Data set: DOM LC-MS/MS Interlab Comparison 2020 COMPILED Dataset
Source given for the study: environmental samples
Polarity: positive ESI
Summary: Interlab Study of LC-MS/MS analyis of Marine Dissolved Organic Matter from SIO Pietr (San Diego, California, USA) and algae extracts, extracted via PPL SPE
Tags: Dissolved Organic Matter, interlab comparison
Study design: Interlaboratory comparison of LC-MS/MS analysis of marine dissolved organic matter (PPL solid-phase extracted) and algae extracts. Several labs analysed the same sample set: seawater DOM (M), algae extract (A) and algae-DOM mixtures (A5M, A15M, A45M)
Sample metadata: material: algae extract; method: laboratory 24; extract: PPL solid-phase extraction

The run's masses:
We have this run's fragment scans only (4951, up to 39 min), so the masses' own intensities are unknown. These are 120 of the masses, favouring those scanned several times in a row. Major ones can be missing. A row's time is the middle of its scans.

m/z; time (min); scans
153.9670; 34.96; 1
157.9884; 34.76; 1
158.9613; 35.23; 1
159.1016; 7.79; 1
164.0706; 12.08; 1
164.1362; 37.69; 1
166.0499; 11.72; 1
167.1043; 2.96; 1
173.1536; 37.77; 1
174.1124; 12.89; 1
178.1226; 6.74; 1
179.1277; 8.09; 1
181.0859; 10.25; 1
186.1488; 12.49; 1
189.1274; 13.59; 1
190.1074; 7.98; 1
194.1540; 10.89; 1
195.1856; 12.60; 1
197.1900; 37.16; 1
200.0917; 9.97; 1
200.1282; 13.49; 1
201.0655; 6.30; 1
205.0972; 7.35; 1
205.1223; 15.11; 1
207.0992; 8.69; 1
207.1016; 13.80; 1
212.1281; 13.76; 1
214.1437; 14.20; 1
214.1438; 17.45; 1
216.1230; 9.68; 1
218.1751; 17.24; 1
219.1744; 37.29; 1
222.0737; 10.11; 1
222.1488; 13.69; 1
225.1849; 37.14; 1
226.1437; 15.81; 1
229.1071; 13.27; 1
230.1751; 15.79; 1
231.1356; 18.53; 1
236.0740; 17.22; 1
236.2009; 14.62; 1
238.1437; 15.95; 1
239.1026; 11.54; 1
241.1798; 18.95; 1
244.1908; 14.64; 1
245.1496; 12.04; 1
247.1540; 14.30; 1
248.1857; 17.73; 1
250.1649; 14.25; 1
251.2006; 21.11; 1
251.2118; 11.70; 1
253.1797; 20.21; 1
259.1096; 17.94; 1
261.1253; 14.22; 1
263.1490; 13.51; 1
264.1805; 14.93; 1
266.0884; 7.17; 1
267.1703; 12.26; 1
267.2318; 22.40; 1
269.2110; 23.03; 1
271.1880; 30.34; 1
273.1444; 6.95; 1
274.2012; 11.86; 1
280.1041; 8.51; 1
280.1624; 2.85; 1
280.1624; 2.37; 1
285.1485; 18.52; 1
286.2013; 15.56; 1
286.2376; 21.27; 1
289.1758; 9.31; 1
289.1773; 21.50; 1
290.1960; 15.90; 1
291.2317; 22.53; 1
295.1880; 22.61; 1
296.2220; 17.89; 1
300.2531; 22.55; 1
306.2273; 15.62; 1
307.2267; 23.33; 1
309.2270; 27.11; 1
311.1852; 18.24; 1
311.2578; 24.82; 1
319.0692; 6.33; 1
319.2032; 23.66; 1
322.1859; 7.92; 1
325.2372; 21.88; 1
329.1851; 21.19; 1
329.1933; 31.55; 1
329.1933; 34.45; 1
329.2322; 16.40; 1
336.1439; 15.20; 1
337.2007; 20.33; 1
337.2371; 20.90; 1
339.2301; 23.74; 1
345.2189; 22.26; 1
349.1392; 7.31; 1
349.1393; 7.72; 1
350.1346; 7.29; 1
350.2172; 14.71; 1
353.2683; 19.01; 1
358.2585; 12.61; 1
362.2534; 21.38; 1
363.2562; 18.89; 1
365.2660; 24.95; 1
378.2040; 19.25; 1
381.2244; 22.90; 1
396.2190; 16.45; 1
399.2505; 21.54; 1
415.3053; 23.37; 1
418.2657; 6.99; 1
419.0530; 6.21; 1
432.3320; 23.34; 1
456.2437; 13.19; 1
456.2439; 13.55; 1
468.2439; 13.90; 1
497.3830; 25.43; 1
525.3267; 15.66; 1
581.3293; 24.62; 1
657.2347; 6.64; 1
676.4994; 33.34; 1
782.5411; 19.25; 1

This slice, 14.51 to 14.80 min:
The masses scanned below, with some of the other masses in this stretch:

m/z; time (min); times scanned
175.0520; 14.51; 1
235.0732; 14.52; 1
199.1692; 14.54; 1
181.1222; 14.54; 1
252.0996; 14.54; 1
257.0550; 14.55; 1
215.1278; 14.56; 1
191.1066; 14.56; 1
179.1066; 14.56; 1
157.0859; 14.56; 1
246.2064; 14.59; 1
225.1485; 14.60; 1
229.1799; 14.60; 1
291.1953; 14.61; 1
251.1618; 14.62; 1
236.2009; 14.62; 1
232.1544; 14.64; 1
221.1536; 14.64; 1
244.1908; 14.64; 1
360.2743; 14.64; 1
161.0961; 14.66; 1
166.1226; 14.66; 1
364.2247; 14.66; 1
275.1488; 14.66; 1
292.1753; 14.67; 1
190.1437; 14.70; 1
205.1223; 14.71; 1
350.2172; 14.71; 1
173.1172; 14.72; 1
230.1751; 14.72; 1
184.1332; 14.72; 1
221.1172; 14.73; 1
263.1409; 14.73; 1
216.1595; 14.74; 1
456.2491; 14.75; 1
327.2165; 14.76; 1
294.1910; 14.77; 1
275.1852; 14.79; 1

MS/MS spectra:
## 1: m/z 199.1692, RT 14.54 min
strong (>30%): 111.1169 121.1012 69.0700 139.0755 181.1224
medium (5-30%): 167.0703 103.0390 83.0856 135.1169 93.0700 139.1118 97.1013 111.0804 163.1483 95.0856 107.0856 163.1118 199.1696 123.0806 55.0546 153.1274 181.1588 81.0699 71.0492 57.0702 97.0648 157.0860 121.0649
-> Likely formula C12H22O2 ([M+H]+, ion C12H23O2+).
Fragment ions: m/z 55.0546 C4H7+; m/z 57.0702 C4H9+; m/z 69.0700 C5H9+; m/z 71.0492 C4H7O+; m/z 81.0699 C6H9+; m/z 83.0856 C6H11+; m/z 93.0700 C7H9+; m/z 95.0856 C7H11+; m/z 97.0648 C6H9O+; m/z 97.1013 C7H13+; m/z 107.0856 C8H11+; m/z 111.0804 C7H11O+; m/z 111.1169 C8H15+; m/z 135.1169 C10H15+; m/z 139.1118 C9H15O+; m/z 153.1274 C10H17O+; m/z 163.1483 C12H19+; m/z 181.1588 C12H21O+; m/z 199.1696 C12H23O2+ precursor

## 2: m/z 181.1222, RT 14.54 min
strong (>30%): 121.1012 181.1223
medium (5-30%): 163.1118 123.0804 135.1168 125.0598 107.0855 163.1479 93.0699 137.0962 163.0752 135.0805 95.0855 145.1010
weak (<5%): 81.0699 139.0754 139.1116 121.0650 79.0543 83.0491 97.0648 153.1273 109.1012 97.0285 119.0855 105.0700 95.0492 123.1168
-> The ion is C11H17O2+.
Fragment ions: m/z 81.0699 C6H9+; m/z 93.0699 C7H9+; m/z 95.0855 C7H11+; m/z 107.0855 C8H11+; m/z 123.0804 C8H11O+; m/z 125.0598 C7H9O2+; m/z 135.0805 C9H11O+; m/z 135.1168 C10H15+; m/z 137.0962 C9H13O+; m/z 139.0754 C8H11O2+; m/z 145.1010 C11H13+; m/z 163.1118 C11H15O+; m/z 181.1223 C11H17O2+ precursor

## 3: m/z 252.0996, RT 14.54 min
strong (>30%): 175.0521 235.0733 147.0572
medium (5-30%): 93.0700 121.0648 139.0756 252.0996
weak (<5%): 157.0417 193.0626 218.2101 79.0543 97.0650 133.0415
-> Likely formula C10H15ClO4 ([M+NH4]+, ion C10H19ClNO4+).
Fragment ions: m/z 93.0700 C7H9+; m/z 121.0648 C8H9O+; m/z 139.0756 C8H11O2+; m/z 147.0572 C7H12ClO+; m/z 157.0417 C8H10ClO+; m/z 175.0521 C8H12ClO2+; m/z 193.0626 C8H14ClO3+; m/z 235.0733 C10H16ClO4+; m/z 252.0996 C10H19ClNO4+ precursor

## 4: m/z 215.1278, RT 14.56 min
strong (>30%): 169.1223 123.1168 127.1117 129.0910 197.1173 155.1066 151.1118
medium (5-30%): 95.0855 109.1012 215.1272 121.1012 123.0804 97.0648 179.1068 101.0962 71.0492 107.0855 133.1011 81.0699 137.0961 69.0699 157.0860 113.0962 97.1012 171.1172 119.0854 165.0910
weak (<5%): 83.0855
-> Likely formula C11H18O4 ([M+H]+, ion C11H19O4+).
Fragment ions: m/z 69.0699 C5H9+; m/z 71.0492 C4H7O+; m/z 81.0699 C6H9+; m/z 83.0855 C6H11+; m/z 95.0855 C7H11+; m/z 97.0648 C6H9O+; m/z 97.1012 C7H13+; m/z 101.0962 C6H13O+; m/z 107.0855 C8H11+; m/z 109.1012 C8H13+; m/z 113.0962 C7H13O+; m/z 119.0854 C9H11+; m/z 123.0804 C8H11O+; m/z 123.1168 C9H15+; m/z 127.1117 C8H15O+; m/z 129.0910 C7H13O2+; m/z 133.1011 C10H13+; m/z 137.0961 C9H13O+; m/z 151.1118 C10H15O+; m/z 155.1066 C9H15O2+; m/z 157.0860 C8H13O3+; m/z 165.0910 C10H13O2+; m/z 169.1223 C10H17O2+; m/z 179.1068 C11H15O2+; m/z 197.1173 C11H17O3+; m/z 215.1272 C11H19O4+ precursor

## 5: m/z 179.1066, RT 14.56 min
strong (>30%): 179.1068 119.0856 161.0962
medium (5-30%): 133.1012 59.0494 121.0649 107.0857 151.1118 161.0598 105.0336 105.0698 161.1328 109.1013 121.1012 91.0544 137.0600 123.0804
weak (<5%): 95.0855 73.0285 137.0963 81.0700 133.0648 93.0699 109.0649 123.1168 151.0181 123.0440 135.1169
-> The ion is C11H15O2+.
Fragment ions: m/z 59.0494 C3H7O+; m/z 73.0285 C3H5O2+; m/z 81.0700 C6H9+; m/z 91.0544 C7H7+; m/z 93.0699 C7H9+; m/z 95.0855 C7H11+; m/z 105.0336 C7H5O+; m/z 105.0698 C8H9+; m/z 107.0857 C8H11+; m/z 109.0649 C7H9O+; m/z 109.1013 C8H13+; m/z 119.0856 C9H11+; m/z 121.0649 C8H9O+; m/z 123.0440 C7H7O2+; m/z 123.0804 C8H11O+; m/z 123.1168 C9H15+; m/z 133.0648 C9H9O+; m/z 133.1012 C10H13+; m/z 135.1169 C10H15+; m/z 137.0600 C8H9O2+; m/z 137.0963 C9H13O+; m/z 151.1118 C10H15O+; m/z 161.0962 C11H13O+; m/z 179.1068 C11H15O2+ precursor

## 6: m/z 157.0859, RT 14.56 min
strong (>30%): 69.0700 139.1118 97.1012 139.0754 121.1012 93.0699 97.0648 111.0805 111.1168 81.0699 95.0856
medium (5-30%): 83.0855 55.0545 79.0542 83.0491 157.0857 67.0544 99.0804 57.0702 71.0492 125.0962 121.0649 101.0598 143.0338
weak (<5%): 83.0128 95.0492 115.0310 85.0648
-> The ion is C8H13O3+.
Fragment ions: m/z 55.0545 C4H7+; m/z 57.0702 C4H9+; m/z 67.0544 C5H7+; m/z 69.0700 C5H9+; m/z 71.0492 C4H7O+; m/z 79.0542 C6H7+; m/z 81.0699 C6H9+; m/z 83.0128 C4H3O2+; m/z 83.0491 C5H7O+; m/z 83.0855 C6H11+; m/z 85.0648 C5H9O+; m/z 93.0699 C7H9+; m/z 95.0492 C6H7O+; m/z 95.0856 C7H11+; m/z 97.0648 C6H9O+; m/z 99.0804 C6H11O+; m/z 101.0598 C5H9O2+; m/z 111.0805 C7H11O+; m/z 121.0649 C8H9O+; m/z 139.0754 C8H11O2+; m/z 157.0857 C8H13O3+ precursor

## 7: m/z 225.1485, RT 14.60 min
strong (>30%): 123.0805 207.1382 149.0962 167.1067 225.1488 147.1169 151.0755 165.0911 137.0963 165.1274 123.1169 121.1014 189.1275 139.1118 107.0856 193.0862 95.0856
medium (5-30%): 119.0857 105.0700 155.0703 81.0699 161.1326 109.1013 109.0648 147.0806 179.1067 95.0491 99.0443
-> The ion is C13H21O3+.
Fragment ions: m/z 81.0699 C6H9+; m/z 95.0491 C6H7O+; m/z 95.0856 C7H11+; m/z 99.0443 C5H7O2+; m/z 105.0700 C8H9+; m/z 107.0856 C8H11+; m/z 109.0648 C7H9O+; m/z 109.1013 C8H13+; m/z 119.0857 C9H11+; m/z 123.0805 C8H11O+; m/z 123.1169 C9H15+; m/z 137.0963 C9H13O+; m/z 139.1118 C9H15O+; m/z 147.0806 C10H11O+; m/z 147.1169 C11H15+; m/z 149.0962 C10H13O+; m/z 151.0755 C9H11O2+; m/z 155.0703 C8H11O3+; m/z 161.1326 C12H17+; m/z 165.0911 C10H13O2+; m/z 165.1274 C11H17O+; m/z 167.1067 C10H15O2+; m/z 179.1067 C11H15O2+; m/z 189.1275 C13H17O+; m/z 207.1382 C13H19O2+; m/z 225.1488 C13H21O3+ precursor

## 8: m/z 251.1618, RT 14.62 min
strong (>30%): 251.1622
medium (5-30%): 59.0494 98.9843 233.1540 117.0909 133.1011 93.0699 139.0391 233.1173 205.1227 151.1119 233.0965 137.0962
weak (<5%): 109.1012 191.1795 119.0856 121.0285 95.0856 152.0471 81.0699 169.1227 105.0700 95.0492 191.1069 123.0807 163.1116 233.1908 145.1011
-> Likely formula C13H24O3 ([M+Na]+, ion C13H24NaO3+). Another ion of the same compound would help confirm this.
Fragment ions: m/z 59.0494 C3H7O+; m/z 81.0699 C6H9+; m/z 93.0699 C7H9+; m/z 95.0492 C6H7O+; m/z 95.0856 C7H11+; m/z 105.0700 C8H9+; m/z 109.1012 C8H13+; m/z 117.0909 C6H13O2+; m/z 119.0856 C9H11+; m/z 123.0807 C8H11O+; m/z 133.1011 C10H13+; m/z 137.0962 C9H13O+; m/z 145.1011 C11H13+; m/z 151.1119 C10H15O+; m/z 163.1116 C11H15O+; m/z 169.1227 C10H17O2+; m/z 251.1622 C13H24NaO3+ precursor

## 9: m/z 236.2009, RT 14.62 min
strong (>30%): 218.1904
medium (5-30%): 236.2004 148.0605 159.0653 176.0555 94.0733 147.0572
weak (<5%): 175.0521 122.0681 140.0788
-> Likely formula C15H25NO ([M+H]+, ion C15H26NO+).
Fragment ions: m/z 218.1904 C15H24N+; m/z 236.2004 C15H26NO+ precursor

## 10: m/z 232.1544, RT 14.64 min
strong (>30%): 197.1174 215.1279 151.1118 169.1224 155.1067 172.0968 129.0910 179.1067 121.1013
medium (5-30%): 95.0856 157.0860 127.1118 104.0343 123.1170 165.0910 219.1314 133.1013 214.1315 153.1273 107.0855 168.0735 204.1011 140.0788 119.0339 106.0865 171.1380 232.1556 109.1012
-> The ion is C11H22NO4+.
Fragment ions: m/z 95.0856 C7H11+; m/z 107.0855 C8H11+; m/z 109.1012 C8H13+; m/z 119.0339 C4H7O4+; m/z 123.1170 C9H15+; m/z 127.1118 C8H15O+; m/z 129.0910 C7H13O2+; m/z 133.1013 C10H13+; m/z 151.1118 C10H15O+; m/z 153.1273 C10H17O+; m/z 155.1067 C9H15O2+; m/z 157.0860 C8H13O3+; m/z 165.0910 C10H13O2+; m/z 169.1224 C10H17O2+; m/z 171.1380 C10H19O2+; m/z 172.0968 C8H14NO3+; m/z 179.1067 C11H15O2+; m/z 197.1174 C11H17O3+; m/z 215.1279 C11H19O4+; m/z 232.1556 C11H22NO4+ precursor

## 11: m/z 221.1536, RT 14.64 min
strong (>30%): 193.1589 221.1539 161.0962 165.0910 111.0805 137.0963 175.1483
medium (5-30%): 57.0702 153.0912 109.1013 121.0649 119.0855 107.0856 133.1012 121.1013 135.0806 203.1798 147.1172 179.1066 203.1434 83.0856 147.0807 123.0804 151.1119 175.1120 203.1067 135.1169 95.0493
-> The ion is C14H21O2+.
Fragment ions: m/z 57.0702 C4H9+; m/z 83.0856 C6H11+; m/z 95.0493 C6H7O+; m/z 107.0856 C8H11+; m/z 109.1013 C8H13+; m/z 111.0805 C7H11O+; m/z 119.0855 C9H11+; m/z 121.0649 C8H9O+; m/z 123.0804 C8H11O+; m/z 133.1012 C10H13+; m/z 135.0806 C9H11O+; m/z 135.1169 C10H15+; m/z 137.0963 C9H13O+; m/z 147.0807 C10H11O+; m/z 147.1172 C11H15+; m/z 151.1119 C10H15O+; m/z 153.0912 C9H13O2+; m/z 161.0962 C11H13O+; m/z 165.0910 C10H13O2+; m/z 175.1120 C12H15O+; m/z 175.1483 C13H19+; m/z 179.1066 C11H15O2+; m/z 193.1589 C13H21O+; m/z 203.1434 C14H19O+; m/z 221.1539 C14H21O2+ precursor

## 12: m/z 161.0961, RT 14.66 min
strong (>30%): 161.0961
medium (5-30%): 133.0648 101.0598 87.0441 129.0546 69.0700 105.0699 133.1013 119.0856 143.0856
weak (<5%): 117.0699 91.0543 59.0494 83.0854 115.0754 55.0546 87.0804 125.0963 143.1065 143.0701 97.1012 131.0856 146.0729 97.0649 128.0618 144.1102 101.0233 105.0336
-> The ion is C11H13O+.
Fragment ions: m/z 55.0546 C4H7+; m/z 59.0494 C3H7O+; m/z 69.0700 C5H9+; m/z 91.0543 C7H7+; m/z 97.0649 C6H9O+; m/z 105.0336 C7H5O+; m/z 105.0699 C8H9+; m/z 117.0699 C9H9+; m/z 119.0856 C9H11+; m/z 131.0856 C10H11+; m/z 133.0648 C9H9O+; m/z 133.1013 C10H13+; m/z 143.0856 C11H11+; m/z 161.0961 C11H13O+ precursor

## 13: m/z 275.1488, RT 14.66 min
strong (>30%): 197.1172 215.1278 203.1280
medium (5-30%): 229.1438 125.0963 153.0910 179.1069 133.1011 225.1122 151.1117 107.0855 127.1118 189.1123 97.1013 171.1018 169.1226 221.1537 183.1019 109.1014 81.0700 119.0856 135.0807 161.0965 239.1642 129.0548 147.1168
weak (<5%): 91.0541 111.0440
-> Likely formula C13H22O6 ([M+H]+, ion C13H23O6+).
Fragment ions: m/z 81.0700 C6H9+; m/z 91.0541 C7H7+; m/z 97.1013 C7H13+; m/z 107.0855 C8H11+; m/z 109.1014 C8H13+; m/z 111.0440 C6H7O2+; m/z 119.0856 C9H11+; m/z 125.0963 C8H13O+; m/z 127.1118 C8H15O+; m/z 129.0548 C6H9O3+; m/z 133.1011 C10H13+; m/z 135.0807 C9H11O+; m/z 147.1168 C11H15+; m/z 151.1117 C10H15O+; m/z 153.0910 C9H13O2+; m/z 161.0965 C11H13O+; m/z 169.1226 C10H17O2+; m/z 171.1018 C9H15O3+; m/z 179.1069 C11H15O2+; m/z 183.1019 C10H15O3+; m/z 189.1123 C9H17O4+; m/z 197.1172 C11H17O3+; m/z 203.1280 C10H19O4+; m/z 215.1278 C11H19O4+; m/z 225.1122 C12H17O4+; m/z 229.1438 C12H21O4+

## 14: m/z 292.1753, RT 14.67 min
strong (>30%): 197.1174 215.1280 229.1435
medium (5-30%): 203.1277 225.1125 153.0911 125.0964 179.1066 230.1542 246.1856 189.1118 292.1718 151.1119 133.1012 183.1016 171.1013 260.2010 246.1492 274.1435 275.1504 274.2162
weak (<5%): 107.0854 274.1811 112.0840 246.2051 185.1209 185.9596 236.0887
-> Appears at about the same time as scan 13, and together they fit one molecule, C13H22O6, as [M+H]+ there and [M+NH4]+ here. So this ion is probably C13H26NO6+.
Fragment ions: m/z 107.0854 C8H11+; m/z 125.0964 C8H13O+; m/z 133.1012 C10H13+; m/z 151.1119 C10H15O+; m/z 153.0911 C9H13O2+; m/z 171.1013 C9H15O3+; m/z 179.1066 C11H15O2+; m/z 183.1016 C10H15O3+; m/z 189.1118 C9H17O4+; m/z 197.1174 C11H17O3+; m/z 203.1277 C10H19O4+; m/z 215.1280 C11H19O4+; m/z 225.1125 C12H17O4+; m/z 229.1435 C12H21O4+

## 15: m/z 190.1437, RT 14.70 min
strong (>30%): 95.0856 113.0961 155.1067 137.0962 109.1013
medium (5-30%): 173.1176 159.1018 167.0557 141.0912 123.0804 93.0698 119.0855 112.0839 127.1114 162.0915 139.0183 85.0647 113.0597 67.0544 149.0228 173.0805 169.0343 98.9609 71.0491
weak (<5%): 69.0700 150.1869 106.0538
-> The ion is C9H20NO3+.
Fragment ions: m/z 67.0544 C5H7+; m/z 69.0700 C5H9+; m/z 71.0491 C4H7O+; m/z 85.0647 C5H9O+; m/z 93.0698 C7H9+; m/z 95.0856 C7H11+; m/z 109.1013 C8H13+; m/z 113.0597 C6H9O2+; m/z 113.0961 C7H13O+; m/z 119.0855 C9H11+; m/z 123.0804 C8H11O+; m/z 127.1114 C8H15O+; m/z 137.0962 C9H13O+; m/z 141.0912 C8H13O2+; m/z 155.1067 C9H15O2+; m/z 159.1018 C8H15O3+; m/z 173.1176 C9H17O3+

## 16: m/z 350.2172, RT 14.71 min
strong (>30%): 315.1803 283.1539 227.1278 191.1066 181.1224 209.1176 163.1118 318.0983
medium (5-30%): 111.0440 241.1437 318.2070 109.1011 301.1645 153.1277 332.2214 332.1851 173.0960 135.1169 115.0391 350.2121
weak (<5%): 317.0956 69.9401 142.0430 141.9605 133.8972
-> Likely formula C16H28O7 ([M+NH4]+, ion C16H32NO7+).
Fragment ions: m/z 109.1011 C8H13+; m/z 111.0440 C6H7O2+; m/z 115.0391 C5H7O3+; m/z 135.1169 C10H15+; m/z 153.1277 C10H17O+; m/z 163.1118 C11H15O+; m/z 173.0960 C12H13O+; m/z 181.1224 C11H17O2+; m/z 191.1066 C12H15O2+; m/z 241.1437 C13H21O4+; m/z 283.1539 C15H23O5+; m/z 301.1645 C15H25O6+; m/z 315.1803 C16H27O6+

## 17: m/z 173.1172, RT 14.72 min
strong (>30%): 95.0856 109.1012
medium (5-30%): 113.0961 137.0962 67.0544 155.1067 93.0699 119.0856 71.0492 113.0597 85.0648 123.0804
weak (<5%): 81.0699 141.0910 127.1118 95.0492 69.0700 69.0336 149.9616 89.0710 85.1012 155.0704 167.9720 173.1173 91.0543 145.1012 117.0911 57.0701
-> The ion is C9H17O3+.
Fragment ions: m/z 67.0544 C5H7+; m/z 69.0700 C5H9+; m/z 71.0492 C4H7O+; m/z 81.0699 C6H9+; m/z 85.0648 C5H9O+; m/z 93.0699 C7H9+; m/z 95.0492 C6H7O+; m/z 95.0856 C7H11+; m/z 109.1012 C8H13+; m/z 113.0597 C6H9O2+; m/z 113.0961 C7H13O+; m/z 119.0856 C9H11+; m/z 123.0804 C8H11O+; m/z 127.1118 C8H15O+; m/z 137.0962 C9H13O+; m/z 141.0910 C8H13O2+; m/z 155.1067 C9H15O2+; m/z 173.1173 C9H17O3+ precursor

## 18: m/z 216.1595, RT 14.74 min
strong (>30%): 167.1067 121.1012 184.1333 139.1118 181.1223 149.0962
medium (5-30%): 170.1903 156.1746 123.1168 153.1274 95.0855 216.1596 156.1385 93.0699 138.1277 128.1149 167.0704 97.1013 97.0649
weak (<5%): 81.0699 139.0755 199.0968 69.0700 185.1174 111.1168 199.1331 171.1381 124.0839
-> Likely formula C11H21NO3 ([M+H]+, ion C11H22NO3+). Likely class: Fatty Acyls.
Fragment ions: m/z 81.0699 C6H9+; m/z 93.0699 C7H9+; m/z 95.0855 C7H11+; m/z 97.0649 C6H9O+; m/z 97.1013 C7H13+; m/z 123.1168 C9H15+; m/z 138.1277 C9H16N+; m/z 139.0755 C8H11O2+; m/z 139.1118 C9H15O+; m/z 149.0962 C10H13O+; m/z 153.1274 C10H17O+; m/z 156.1385 C9H18NO+; m/z 167.1067 C10H15O2+; m/z 181.1223 C11H17O2+; m/z 184.1333 C10H18NO2+; m/z 216.1596 C11H22NO3+ precursor

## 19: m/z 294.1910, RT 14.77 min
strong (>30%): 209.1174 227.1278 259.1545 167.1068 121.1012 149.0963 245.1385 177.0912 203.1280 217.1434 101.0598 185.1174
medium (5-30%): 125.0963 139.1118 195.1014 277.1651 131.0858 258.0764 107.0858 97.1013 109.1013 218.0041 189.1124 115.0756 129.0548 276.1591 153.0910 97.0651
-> Likely formula C13H24O6 ([M+NH4]+, ion C13H28NO6+).
Fragment ions: m/z 97.0651 C6H9O+; m/z 97.1013 C7H13+; m/z 101.0598 C5H9O2+; m/z 107.0858 C8H11+; m/z 109.1013 C8H13+; m/z 115.0756 C6H11O2+; m/z 125.0963 C8H13O+; m/z 129.0548 C6H9O3+; m/z 131.0858 C10H11+; m/z 139.1118 C9H15O+; m/z 149.0963 C10H13O+; m/z 153.0910 C9H13O2+; m/z 167.1068 C10H15O2+; m/z 177.0912 C11H13O2+; m/z 185.1174 C10H17O3+; m/z 189.1124 C9H17O4+; m/z 195.1014 C11H15O3+; m/z 203.1280 C10H19O4+; m/z 209.1174 C12H17O3+; m/z 217.1434 C11H21O4+; m/z 227.1278 C12H19O4+; m/z 245.1385 C12H21O5+; m/z 259.1545 C13H23O5+; m/z 277.1651 C13H25O6+

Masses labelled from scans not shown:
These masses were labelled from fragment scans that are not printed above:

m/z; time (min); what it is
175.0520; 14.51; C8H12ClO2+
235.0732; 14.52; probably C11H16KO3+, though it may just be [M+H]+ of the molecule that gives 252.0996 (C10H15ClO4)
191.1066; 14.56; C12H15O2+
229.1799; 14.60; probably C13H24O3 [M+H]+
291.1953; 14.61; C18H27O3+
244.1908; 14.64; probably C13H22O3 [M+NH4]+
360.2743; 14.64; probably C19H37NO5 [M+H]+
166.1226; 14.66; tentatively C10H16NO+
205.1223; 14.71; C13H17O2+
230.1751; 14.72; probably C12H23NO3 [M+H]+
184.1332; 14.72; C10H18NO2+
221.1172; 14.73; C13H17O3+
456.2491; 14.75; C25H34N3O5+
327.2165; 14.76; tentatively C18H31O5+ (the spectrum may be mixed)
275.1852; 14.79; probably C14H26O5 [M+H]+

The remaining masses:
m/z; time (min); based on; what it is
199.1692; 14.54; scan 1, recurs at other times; probably C12H22O2 [M+H]+ (perhaps background, or a peak's tail)
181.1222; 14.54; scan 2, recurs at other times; C11H17O2+ (perhaps background, or a peak's tail)
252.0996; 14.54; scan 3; probably C10H15ClO4 [M+NH4]+
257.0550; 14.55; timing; probably [M+Na]+ of the molecule that gives 252.0996 (C10H15ClO4)
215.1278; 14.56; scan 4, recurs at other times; probably C11H18O4 [M+H]+ (perhaps background, or a peak's tail)
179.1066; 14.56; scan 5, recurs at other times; C11H15O2+ (perhaps background, or a peak's tail)
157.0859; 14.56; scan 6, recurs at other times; C8H13O3+ (perhaps background, or a peak's tail)
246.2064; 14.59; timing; probably [M+NH4]+ of the molecule that gives 229.1799 (C13H24O3)
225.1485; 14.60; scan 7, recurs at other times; C13H21O3+ (perhaps background, or a peak's tail)
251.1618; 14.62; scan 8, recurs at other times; probably C13H24O3 [M+Na]+ (perhaps background, or a peak's tail)
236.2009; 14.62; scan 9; probably C15H25NO [M+H]+
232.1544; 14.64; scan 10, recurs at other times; C11H22NO4+ (perhaps background, or a peak's tail)
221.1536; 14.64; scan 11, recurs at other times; C14H21O2+ (perhaps background, or a peak's tail)
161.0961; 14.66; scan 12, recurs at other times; C11H13O+ (perhaps background, or a peak's tail)
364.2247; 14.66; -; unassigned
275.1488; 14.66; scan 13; probably C13H22O6 [M+H]+
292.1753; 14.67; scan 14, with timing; probably [M+NH4]+ of the molecule that gives 275.1488 (C13H22O6)
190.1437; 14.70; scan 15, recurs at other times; C9H20NO3+ (perhaps background, or a peak's tail)
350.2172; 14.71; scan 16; probably C16H28O7 [M+NH4]+
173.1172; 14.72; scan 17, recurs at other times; C9H17O3+ (perhaps background, or a peak's tail)
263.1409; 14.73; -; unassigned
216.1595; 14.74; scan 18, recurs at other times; probably C11H21NO3 [M+H]+ (perhaps background, or a peak's tail)
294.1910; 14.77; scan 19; probably C13H24O6 [M+NH4]+

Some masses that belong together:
- At 14.54 min, 2 masses probably come from one molecule, C10H15ClO4: 252.0996 [M+NH4]+ and 257.0550 [M+Na]+.
- At 14.60 min, 2 masses probably come from one molecule, C13H24O3: 229.1799 [M+H]+ and 246.2064 [M+NH4]+.
- At 14.66 min, 2 masses probably come from one molecule, C13H22O6: 275.1488 [M+H]+ and 292.1753 [M+NH4]+.